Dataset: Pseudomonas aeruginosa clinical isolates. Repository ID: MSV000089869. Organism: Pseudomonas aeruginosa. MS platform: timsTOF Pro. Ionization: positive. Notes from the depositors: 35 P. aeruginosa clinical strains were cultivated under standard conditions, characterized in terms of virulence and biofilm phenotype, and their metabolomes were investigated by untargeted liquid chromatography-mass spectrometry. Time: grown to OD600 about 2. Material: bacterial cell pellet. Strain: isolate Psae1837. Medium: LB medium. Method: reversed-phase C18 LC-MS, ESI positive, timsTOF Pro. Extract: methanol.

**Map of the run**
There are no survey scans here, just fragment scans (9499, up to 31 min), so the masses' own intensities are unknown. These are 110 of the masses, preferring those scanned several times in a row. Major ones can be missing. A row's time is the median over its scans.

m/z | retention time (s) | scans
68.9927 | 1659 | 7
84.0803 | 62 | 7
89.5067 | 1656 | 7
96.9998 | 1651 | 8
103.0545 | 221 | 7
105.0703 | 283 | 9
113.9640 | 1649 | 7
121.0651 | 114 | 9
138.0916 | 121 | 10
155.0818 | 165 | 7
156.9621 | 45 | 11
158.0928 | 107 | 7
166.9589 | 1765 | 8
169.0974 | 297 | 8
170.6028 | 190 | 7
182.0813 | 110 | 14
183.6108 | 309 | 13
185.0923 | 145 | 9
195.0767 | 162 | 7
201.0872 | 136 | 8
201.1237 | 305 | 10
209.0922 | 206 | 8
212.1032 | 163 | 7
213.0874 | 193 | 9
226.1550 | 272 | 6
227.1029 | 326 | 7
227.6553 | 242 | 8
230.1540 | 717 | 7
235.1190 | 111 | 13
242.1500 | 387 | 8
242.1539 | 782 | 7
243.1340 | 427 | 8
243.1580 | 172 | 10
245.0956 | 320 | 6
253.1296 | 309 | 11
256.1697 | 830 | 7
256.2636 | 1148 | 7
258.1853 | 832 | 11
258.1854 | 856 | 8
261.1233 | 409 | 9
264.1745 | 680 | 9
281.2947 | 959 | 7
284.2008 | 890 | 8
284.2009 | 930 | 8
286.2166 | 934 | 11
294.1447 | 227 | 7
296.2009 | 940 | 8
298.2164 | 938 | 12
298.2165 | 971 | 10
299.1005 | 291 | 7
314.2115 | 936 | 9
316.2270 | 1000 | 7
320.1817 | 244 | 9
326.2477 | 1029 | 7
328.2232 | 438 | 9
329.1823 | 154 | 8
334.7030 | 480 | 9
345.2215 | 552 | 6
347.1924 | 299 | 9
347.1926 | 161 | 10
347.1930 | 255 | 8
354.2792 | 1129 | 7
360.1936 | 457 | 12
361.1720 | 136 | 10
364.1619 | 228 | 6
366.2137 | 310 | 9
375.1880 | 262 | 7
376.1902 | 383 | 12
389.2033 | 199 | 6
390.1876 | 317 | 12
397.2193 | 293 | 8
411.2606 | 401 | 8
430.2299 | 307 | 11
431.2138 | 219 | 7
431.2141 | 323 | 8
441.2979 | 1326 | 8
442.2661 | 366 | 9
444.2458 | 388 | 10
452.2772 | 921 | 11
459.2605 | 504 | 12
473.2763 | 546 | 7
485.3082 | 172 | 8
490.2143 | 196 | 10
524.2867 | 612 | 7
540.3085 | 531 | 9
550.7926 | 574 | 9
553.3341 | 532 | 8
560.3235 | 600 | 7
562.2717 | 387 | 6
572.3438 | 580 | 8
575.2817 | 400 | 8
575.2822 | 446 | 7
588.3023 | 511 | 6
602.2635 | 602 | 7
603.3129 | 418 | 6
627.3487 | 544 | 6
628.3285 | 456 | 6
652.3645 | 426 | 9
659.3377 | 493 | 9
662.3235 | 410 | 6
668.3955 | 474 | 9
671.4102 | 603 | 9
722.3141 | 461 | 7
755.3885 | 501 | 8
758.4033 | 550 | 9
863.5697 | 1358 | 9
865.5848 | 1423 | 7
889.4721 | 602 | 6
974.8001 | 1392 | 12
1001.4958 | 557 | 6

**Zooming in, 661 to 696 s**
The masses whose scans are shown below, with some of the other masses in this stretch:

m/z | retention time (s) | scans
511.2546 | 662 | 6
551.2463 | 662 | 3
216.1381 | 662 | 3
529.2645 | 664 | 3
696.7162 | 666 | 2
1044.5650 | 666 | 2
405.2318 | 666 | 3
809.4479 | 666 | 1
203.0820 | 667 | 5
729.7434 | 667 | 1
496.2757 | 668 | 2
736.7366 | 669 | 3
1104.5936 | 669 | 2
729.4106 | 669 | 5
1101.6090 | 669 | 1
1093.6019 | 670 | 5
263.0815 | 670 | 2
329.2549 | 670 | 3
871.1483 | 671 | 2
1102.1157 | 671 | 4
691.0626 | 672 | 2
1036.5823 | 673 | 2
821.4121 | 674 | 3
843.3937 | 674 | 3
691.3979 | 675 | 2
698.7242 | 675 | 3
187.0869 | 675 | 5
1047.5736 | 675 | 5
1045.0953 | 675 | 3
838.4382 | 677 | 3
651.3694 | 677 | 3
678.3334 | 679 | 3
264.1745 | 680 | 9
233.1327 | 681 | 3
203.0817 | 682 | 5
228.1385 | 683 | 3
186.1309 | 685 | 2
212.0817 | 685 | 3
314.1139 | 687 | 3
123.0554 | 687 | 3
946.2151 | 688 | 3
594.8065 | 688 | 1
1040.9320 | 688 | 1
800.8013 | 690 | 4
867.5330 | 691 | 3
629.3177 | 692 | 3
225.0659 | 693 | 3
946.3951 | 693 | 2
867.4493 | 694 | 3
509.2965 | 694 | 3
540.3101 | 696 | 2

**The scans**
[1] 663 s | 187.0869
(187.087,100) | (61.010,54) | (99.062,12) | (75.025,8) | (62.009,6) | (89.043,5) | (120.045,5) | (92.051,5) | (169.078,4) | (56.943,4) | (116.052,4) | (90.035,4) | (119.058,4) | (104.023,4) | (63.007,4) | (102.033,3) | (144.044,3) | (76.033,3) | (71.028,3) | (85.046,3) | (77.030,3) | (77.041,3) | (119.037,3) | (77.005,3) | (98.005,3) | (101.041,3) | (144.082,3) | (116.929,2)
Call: Best ion formula, uncertain: C11H11N2O+. This scan alone may not settle the call.

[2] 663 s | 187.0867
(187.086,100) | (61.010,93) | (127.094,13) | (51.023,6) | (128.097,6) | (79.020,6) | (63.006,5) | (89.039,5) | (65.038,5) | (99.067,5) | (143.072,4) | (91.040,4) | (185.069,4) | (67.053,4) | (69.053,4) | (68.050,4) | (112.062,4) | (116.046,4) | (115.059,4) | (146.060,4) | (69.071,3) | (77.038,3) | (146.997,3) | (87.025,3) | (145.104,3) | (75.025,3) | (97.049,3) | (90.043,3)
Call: Best ion formula, uncertain: C11H11N2O+. Much of the strong signal is not assigned to this ion.

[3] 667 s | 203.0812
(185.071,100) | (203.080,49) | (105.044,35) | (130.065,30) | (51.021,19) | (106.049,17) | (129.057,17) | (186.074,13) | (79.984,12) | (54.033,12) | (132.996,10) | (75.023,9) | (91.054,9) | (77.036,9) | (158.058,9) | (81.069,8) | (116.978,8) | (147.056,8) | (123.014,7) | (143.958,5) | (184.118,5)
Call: [M+H]+ of C11H10N2O2; a weak lead is Vasicinone, O=c1c2ccccc2nc2n1CCC2O or something close to it.
Peaks:
m/z 91.054 C7H7+ loss of C4H4N2O2
m/z 105.044 C6H5N2+ loss of C5H6O2
m/z 129.057 C9H7N+•
m/z 130.065 C9H8N+ loss of C2H3NO2
m/z 147.056 C8H7N2O+ loss of C3H4O
m/z 185.071 C11H9N2O+ loss of H2O
m/z 203.080 C11H11N2O2+ (precursor)
Possible structures for C11H10N2O2 [M+H]+ (probability):
Vasicinone, O=c1c2ccccc2nc2n1CCC2O, p=0.43
other, p=0.57

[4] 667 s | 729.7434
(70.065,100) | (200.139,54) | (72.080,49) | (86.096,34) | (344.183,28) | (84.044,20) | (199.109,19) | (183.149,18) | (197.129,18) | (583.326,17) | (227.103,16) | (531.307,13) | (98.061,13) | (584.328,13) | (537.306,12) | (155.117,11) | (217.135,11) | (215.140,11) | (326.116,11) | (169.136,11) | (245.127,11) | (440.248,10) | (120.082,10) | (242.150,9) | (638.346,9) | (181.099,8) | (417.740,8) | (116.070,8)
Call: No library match. No formula scored well. By mass alone: 116.070 C5H10NO2+, 98.061 C5H8NO+, 86.096 C5H12N+, 84.044 C4H6NO+, 70.065 C4H8N+.

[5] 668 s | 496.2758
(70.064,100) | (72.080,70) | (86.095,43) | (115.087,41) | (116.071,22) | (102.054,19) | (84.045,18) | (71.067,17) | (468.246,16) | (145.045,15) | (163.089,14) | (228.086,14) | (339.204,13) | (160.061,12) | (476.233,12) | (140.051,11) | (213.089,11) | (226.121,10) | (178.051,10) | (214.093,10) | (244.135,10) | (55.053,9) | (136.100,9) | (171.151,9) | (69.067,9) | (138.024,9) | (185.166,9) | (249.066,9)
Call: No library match. No formula scored well. Precursor loses C2H4 to 468.246. By mass alone: 116.071 C5H10NO2+, 115.087 C5H11N2O+, 102.054 C4H8NO2+, 72.080 C4H10N+, 70.064 C4H8N+.

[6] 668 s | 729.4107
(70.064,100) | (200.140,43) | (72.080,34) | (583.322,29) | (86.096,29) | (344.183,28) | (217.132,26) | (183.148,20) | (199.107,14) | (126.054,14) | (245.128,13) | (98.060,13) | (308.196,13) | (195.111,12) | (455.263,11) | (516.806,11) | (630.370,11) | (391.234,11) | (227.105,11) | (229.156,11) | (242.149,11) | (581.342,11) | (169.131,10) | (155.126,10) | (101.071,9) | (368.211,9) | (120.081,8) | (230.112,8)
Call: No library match. No formula scored well. By mass alone: 120.081 C8H10N+, 101.071 C4H9N2O+, 98.060 C5H8NO+, 86.096 C5H12N+, 72.080 C4H10N+.

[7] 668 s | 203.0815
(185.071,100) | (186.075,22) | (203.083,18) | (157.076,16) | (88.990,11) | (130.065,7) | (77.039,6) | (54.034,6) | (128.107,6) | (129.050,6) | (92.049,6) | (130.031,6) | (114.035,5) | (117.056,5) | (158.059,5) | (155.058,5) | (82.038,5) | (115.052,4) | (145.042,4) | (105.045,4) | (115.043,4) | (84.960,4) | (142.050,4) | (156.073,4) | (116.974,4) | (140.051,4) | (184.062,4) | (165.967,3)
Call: [M+H]+ of C11H10N2O2, probably Vasicinone, O=c1c2ccccc2nc2n1CCC2O. Class: Diazanaphthalenes. This scan alone may not settle the call.
Peaks:
m/z 54.034 C3H4N+ loss of C8H7NO2
m/z 77.039 C6H5+ phenyl
m/z 92.049 C6H6N+ loss of C5H5NO2
m/z 105.045 C6H5N2+ loss of C5H6O2
m/z 130.065 C9H8N+ loss of C2H3NO2
m/z 157.076 C10H9N2+ loss of CH2O2
m/z 185.071 C11H9N2O+ loss of H2O
m/z 203.083 C11H11N2O2+ (precursor)
Possible structures for C11H10N2O2 [M+H]+ (probability):
Vasicinone, O=c1c2ccccc2nc2n1CCC2O, p=0.83
other, p=0.17

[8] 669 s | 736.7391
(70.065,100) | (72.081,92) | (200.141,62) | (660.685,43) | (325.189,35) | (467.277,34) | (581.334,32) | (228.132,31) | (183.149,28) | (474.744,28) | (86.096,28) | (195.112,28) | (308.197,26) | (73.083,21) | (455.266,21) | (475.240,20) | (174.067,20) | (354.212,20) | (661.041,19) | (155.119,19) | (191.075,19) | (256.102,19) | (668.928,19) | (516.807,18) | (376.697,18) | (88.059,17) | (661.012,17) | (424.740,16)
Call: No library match. No formula scored well. By mass alone: 86.096 C5H12N+, 72.081 C4H10N+, 70.065 C4H8N+.

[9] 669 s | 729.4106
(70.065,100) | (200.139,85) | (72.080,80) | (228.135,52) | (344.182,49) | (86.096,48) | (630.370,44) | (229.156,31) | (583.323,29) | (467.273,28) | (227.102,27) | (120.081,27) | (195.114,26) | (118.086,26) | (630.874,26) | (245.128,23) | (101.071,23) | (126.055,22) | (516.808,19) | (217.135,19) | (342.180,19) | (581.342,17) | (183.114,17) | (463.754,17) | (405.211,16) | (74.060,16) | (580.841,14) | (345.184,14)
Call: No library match. No formula scored well. By mass alone: 126.055 C6H8NO2+, 120.081 C8H10N+, 118.086 C5H12NO2+, 101.071 C4H9N2O+, 74.060 C3H8NO+, 70.065 C4H8N+.

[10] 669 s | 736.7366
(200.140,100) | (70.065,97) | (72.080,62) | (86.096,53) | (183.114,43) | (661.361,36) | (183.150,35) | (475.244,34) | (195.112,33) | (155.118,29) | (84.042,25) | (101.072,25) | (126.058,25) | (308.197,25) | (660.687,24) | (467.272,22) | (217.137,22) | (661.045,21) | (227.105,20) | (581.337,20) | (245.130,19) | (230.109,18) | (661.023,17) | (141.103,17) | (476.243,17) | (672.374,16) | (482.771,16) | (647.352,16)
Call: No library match. No formula scored well. By mass alone: 155.118 C8H15N2O+, 141.103 C7H13N2O+, 86.096 C5H12N+, 72.080 C4H10N+, 70.065 C4H8N+.

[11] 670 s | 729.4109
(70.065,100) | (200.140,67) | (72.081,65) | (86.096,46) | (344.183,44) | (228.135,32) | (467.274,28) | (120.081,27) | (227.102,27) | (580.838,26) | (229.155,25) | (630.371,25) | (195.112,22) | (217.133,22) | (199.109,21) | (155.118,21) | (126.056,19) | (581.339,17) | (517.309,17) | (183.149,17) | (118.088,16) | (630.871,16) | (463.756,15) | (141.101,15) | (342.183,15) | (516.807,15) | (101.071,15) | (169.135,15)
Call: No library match. No formula scored well. By mass alone: 155.118 C8H15N2O+, 126.056 C6H8NO2+, 120.081 C8H10N+, 101.071 C4H9N2O+, 86.096 C5H12N+, 72.081 C4H10N+, 70.065 C4H8N+.

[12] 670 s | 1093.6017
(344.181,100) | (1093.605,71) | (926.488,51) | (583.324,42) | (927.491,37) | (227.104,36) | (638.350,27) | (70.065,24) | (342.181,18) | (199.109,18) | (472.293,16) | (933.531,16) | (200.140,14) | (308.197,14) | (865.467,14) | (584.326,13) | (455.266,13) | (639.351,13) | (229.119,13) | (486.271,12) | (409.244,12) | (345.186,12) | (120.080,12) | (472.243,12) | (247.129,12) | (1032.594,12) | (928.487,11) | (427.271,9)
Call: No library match. No formula scored well. By mass alone: 120.080 C8H10N+, 70.065 C4H8N+.

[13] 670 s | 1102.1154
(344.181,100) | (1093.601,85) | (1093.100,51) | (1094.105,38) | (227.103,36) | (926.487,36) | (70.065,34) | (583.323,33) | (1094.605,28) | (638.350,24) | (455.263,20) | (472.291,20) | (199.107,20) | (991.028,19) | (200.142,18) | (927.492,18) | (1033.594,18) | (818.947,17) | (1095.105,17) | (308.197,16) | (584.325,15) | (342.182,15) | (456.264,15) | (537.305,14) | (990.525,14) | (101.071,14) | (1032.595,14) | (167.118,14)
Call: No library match. No formula scored well. By mass alone: 101.071 C4H9N2O+, 70.065 C4H8N+.

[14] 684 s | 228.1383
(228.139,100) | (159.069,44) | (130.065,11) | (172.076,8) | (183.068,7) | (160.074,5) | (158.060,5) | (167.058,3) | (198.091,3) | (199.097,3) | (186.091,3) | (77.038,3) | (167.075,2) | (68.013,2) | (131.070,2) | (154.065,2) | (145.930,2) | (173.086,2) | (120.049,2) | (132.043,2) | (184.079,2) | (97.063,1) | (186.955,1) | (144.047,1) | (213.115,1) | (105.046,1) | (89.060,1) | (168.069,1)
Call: Likely formula C15H17NO ([M+H]+, ion C15H18NO+).
Peaks:
m/z 68.013 C3H2NO+ loss of C12H16
m/z 77.038 C6H5+ loss of C9H13NO
m/z 130.065 C9H8N+ loss of C6H10O
m/z 154.065 C11H8N+ loss of C4H10O
m/z 158.060 C10H8NO+ loss of C5H10
m/z 159.069 C10H9NO+•
m/z 172.076 C11H10NO+ loss of C4H8
m/z 186.091 C12H12NO+ loss of C3H6
m/z 228.139 C15H18NO+ (precursor)
Possible structures for C15H17NO [M+H]+ (probability):
2-[(E)-3-methylpent-2-enyl]-1H-quinolin-4-one, CCC(C)=CCc1cc(=O)c2ccccc2[nH]1, p=0.18
CCCC=CCc1cc(=O)c2ccccc2[nH]1 (in silico), p=0.07
other, p=0.75

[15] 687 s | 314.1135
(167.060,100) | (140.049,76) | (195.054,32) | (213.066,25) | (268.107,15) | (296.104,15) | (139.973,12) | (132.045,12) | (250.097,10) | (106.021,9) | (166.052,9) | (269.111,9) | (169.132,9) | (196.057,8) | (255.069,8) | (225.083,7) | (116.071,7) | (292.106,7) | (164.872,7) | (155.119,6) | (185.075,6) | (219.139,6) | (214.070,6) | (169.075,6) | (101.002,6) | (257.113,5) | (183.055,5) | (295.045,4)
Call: Likely formula C16H15N3O4 ([M+H]+, ion C16H16N3O4+).
Peaks:
m/z 116.071 C5H10NO2+ loss of C11H6N2O2
m/z 132.045 C8H6NO+ loss of C8H10N2O3
m/z 140.049 C10H6N+ loss of C6H10N2O4
m/z 167.060 C11H7N2+ loss of C5H9NO4
m/z 183.055 C11H7N2O+ loss of C5H9NO3
m/z 213.066 C12H9N2O2+ loss of C4H7NO2
m/z 250.097 C15H12N3O+ loss of CH2O2 + H2O
m/z 268.107 C15H14N3O2+ loss of CH2O2
m/z 296.104 C16H14N3O3+ loss of H2O
Possible structures for C16H15N3O4 [M+H]+ (probability):
CC(O)C(NC(=O)c1cc2c(cn1)[nH]c1ccccc12)C(=O)O, p=0.52
other, p=0.48

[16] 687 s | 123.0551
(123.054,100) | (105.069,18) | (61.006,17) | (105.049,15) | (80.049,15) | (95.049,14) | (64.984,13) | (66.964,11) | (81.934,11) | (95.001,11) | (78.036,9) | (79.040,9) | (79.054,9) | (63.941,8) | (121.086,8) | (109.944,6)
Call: Likely formula C6H6N2O ([M+H]+, ion C6H7N2O+).

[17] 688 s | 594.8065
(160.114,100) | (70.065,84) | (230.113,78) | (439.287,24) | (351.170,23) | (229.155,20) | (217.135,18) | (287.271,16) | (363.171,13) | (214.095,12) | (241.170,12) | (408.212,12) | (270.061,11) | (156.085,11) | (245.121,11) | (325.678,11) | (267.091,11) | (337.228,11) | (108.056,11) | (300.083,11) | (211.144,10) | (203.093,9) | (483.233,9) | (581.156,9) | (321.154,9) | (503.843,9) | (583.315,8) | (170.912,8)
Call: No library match. No formula scored well. By mass alone: 108.056 C5H6N3+, 70.065 C4H8N+.

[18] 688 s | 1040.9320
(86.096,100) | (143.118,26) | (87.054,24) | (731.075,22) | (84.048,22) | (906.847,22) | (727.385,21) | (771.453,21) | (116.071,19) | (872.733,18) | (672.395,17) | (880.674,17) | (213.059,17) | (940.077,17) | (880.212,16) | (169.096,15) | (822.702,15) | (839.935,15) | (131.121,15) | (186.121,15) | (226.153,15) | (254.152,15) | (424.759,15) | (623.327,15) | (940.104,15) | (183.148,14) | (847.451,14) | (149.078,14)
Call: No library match. No formula scored well. By mass alone: 143.118 C7H15N2O+, 116.071 C5H10NO2+, 86.096 C5H12N+.

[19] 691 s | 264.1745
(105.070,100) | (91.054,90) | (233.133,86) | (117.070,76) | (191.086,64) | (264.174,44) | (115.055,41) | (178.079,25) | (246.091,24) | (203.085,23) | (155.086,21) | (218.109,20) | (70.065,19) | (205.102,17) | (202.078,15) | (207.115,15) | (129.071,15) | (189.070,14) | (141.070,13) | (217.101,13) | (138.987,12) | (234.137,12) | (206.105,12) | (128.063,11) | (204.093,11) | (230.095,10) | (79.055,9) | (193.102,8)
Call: [M+H]+ of C19H21N; a weak lead is Nortriptyline, CNCCC=C1c2ccccc2CCc2ccccc21 or something close to it. Class: Dibenzocycloheptenes.
Peaks:
m/z 70.065 C4H8N+ loss of C15H14
m/z 79.055 C6H7+ loss of C13H15N
m/z 91.054 C7H7+ loss of C12H15N
m/z 105.070 C8H9+ loss of C11H13N
m/z 115.055 C9H7+ loss of C10H15N
m/z 117.070 C9H9+ loss of C10H13N
m/z 128.063 C10H8+•
m/z 129.071 C10H9+ loss of C9H13N
m/z 141.070 C11H9+ loss of C8H13N
m/z 155.086 C12H11+ loss of C7H11N
m/z 178.079 C14H10+•
m/z 191.086 C15H11+ loss of C4H11N
m/z 193.102 C15H13+ loss of C4H9N
m/z 204.093 C16H12+•
m/z 205.102 C16H13+ loss of C3H9N
m/z 218.109 C17H14+•
m/z 233.133 C18H17+ loss of CH5N
m/z 264.174 C19H22N+ (precursor)
Possible structures for C19H21N [M+H]+ (probability):
Nortriptyline, CNCCC=C1c2ccccc2CCc2ccccc21, p=0.43
other, p=0.57

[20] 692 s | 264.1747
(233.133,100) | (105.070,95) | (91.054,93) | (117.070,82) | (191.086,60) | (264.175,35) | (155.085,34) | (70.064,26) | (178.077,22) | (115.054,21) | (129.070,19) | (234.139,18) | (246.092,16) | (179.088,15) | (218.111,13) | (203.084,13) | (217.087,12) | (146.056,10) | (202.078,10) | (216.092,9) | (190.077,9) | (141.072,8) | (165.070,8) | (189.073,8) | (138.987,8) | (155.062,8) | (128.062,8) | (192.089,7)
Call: [M+H]+ of C19H21N, probably Nortriptyline, CNCCC=C1c2ccccc2CCc2ccccc21.
Peaks:
m/z 70.064 C4H8N+ loss of C15H14
m/z 91.054 C7H7+ benzyl/tropylium
m/z 105.070 C8H9+ loss of C11H13N
m/z 115.054 C9H7+ loss of C10H15N
m/z 117.070 C9H9+ loss of C10H13N
m/z 129.070 C10H9+ loss of C9H13N
m/z 155.085 C12H11+ loss of C7H11N
m/z 165.070 C13H9+ loss of C6H13N
m/z 178.077 C14H10+•
m/z 191.086 C15H11+ loss of C4H11N
m/z 233.133 C18H17+ loss of CH5N
m/z 264.175 C19H22N+ (precursor)
Possible structures for C19H21N [M+H]+ (probability):
Nortriptyline, CNCCC=C1c2ccccc2CCc2ccccc21, p=0.72
other, p=0.28

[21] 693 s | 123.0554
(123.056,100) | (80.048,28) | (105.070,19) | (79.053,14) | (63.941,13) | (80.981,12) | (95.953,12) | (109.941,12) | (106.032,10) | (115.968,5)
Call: Best ion formula, uncertain: C6H7N2O+.

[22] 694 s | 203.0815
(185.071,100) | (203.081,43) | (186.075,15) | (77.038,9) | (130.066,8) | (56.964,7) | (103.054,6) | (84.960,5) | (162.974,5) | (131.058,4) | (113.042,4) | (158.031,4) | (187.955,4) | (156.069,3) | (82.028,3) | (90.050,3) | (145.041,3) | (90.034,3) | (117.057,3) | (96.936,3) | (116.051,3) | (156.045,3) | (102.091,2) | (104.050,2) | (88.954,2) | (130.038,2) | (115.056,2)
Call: [M+H]+ of C11H10N2O2, probably Vasicinone, O=c1c2ccccc2nc2n1CCC2O. This scan alone may not settle the call.
Peaks:
m/z 77.038 C6H5+ phenyl
m/z 103.054 C8H7+ loss of C3H4N2O2
m/z 130.066 C9H8N+ loss of C2H3NO2
m/z 185.071 C11H9N2O+ loss of H2O
m/z 203.081 C11H11N2O2+ (precursor)
Possible structures for C11H10N2O2 [M+H]+ (probability):
Vasicinone, O=c1c2ccccc2nc2n1CCC2O, p=0.83
other, p=0.17

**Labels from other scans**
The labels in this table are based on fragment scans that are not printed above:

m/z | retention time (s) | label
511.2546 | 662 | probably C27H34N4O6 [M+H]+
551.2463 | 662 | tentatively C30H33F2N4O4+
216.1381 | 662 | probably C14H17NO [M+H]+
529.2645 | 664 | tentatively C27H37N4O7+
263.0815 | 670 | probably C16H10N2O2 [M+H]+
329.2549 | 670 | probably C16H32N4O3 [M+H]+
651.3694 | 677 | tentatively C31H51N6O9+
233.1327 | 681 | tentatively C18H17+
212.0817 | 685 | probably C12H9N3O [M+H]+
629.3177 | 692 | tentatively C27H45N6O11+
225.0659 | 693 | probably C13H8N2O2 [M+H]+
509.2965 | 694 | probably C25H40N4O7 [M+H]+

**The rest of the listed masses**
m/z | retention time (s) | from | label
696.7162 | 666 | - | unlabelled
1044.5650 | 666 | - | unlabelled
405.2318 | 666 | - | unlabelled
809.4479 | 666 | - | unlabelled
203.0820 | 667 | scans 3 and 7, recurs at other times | likely Vasicinone, C11H10N2O2 [M+H]+ (perhaps background, or a peak's tail)
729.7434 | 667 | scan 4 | unlabelled
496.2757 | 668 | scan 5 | unlabelled
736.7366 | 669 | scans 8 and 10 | unlabelled
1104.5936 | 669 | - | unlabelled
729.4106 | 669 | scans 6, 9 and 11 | unlabelled
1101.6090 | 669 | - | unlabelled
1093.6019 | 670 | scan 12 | unlabelled
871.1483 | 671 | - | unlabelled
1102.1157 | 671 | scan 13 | unlabelled
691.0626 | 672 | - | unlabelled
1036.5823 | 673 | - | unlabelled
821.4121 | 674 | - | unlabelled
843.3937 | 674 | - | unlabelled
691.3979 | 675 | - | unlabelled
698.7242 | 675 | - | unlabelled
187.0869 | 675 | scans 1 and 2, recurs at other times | tentatively C11H11N2O+ (perhaps background, or a peak's tail)
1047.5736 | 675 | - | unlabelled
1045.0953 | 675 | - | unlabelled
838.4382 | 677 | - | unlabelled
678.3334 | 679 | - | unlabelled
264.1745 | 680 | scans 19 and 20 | likely Nortriptyline, C19H21N [M+H]+
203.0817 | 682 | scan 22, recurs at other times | likely Vasicinone, C11H10N2O2 [M+H]+ (perhaps background, or a peak's tail)
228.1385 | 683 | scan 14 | probably C15H17NO [M+H]+
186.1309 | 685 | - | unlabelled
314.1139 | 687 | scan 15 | probably C16H15N3O4 [M+H]+
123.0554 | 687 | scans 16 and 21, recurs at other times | probably C6H6N2O [M+H]+ (perhaps background, or a peak's tail)
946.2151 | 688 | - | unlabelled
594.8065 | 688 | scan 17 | unlabelled
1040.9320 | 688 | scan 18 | unlabelled
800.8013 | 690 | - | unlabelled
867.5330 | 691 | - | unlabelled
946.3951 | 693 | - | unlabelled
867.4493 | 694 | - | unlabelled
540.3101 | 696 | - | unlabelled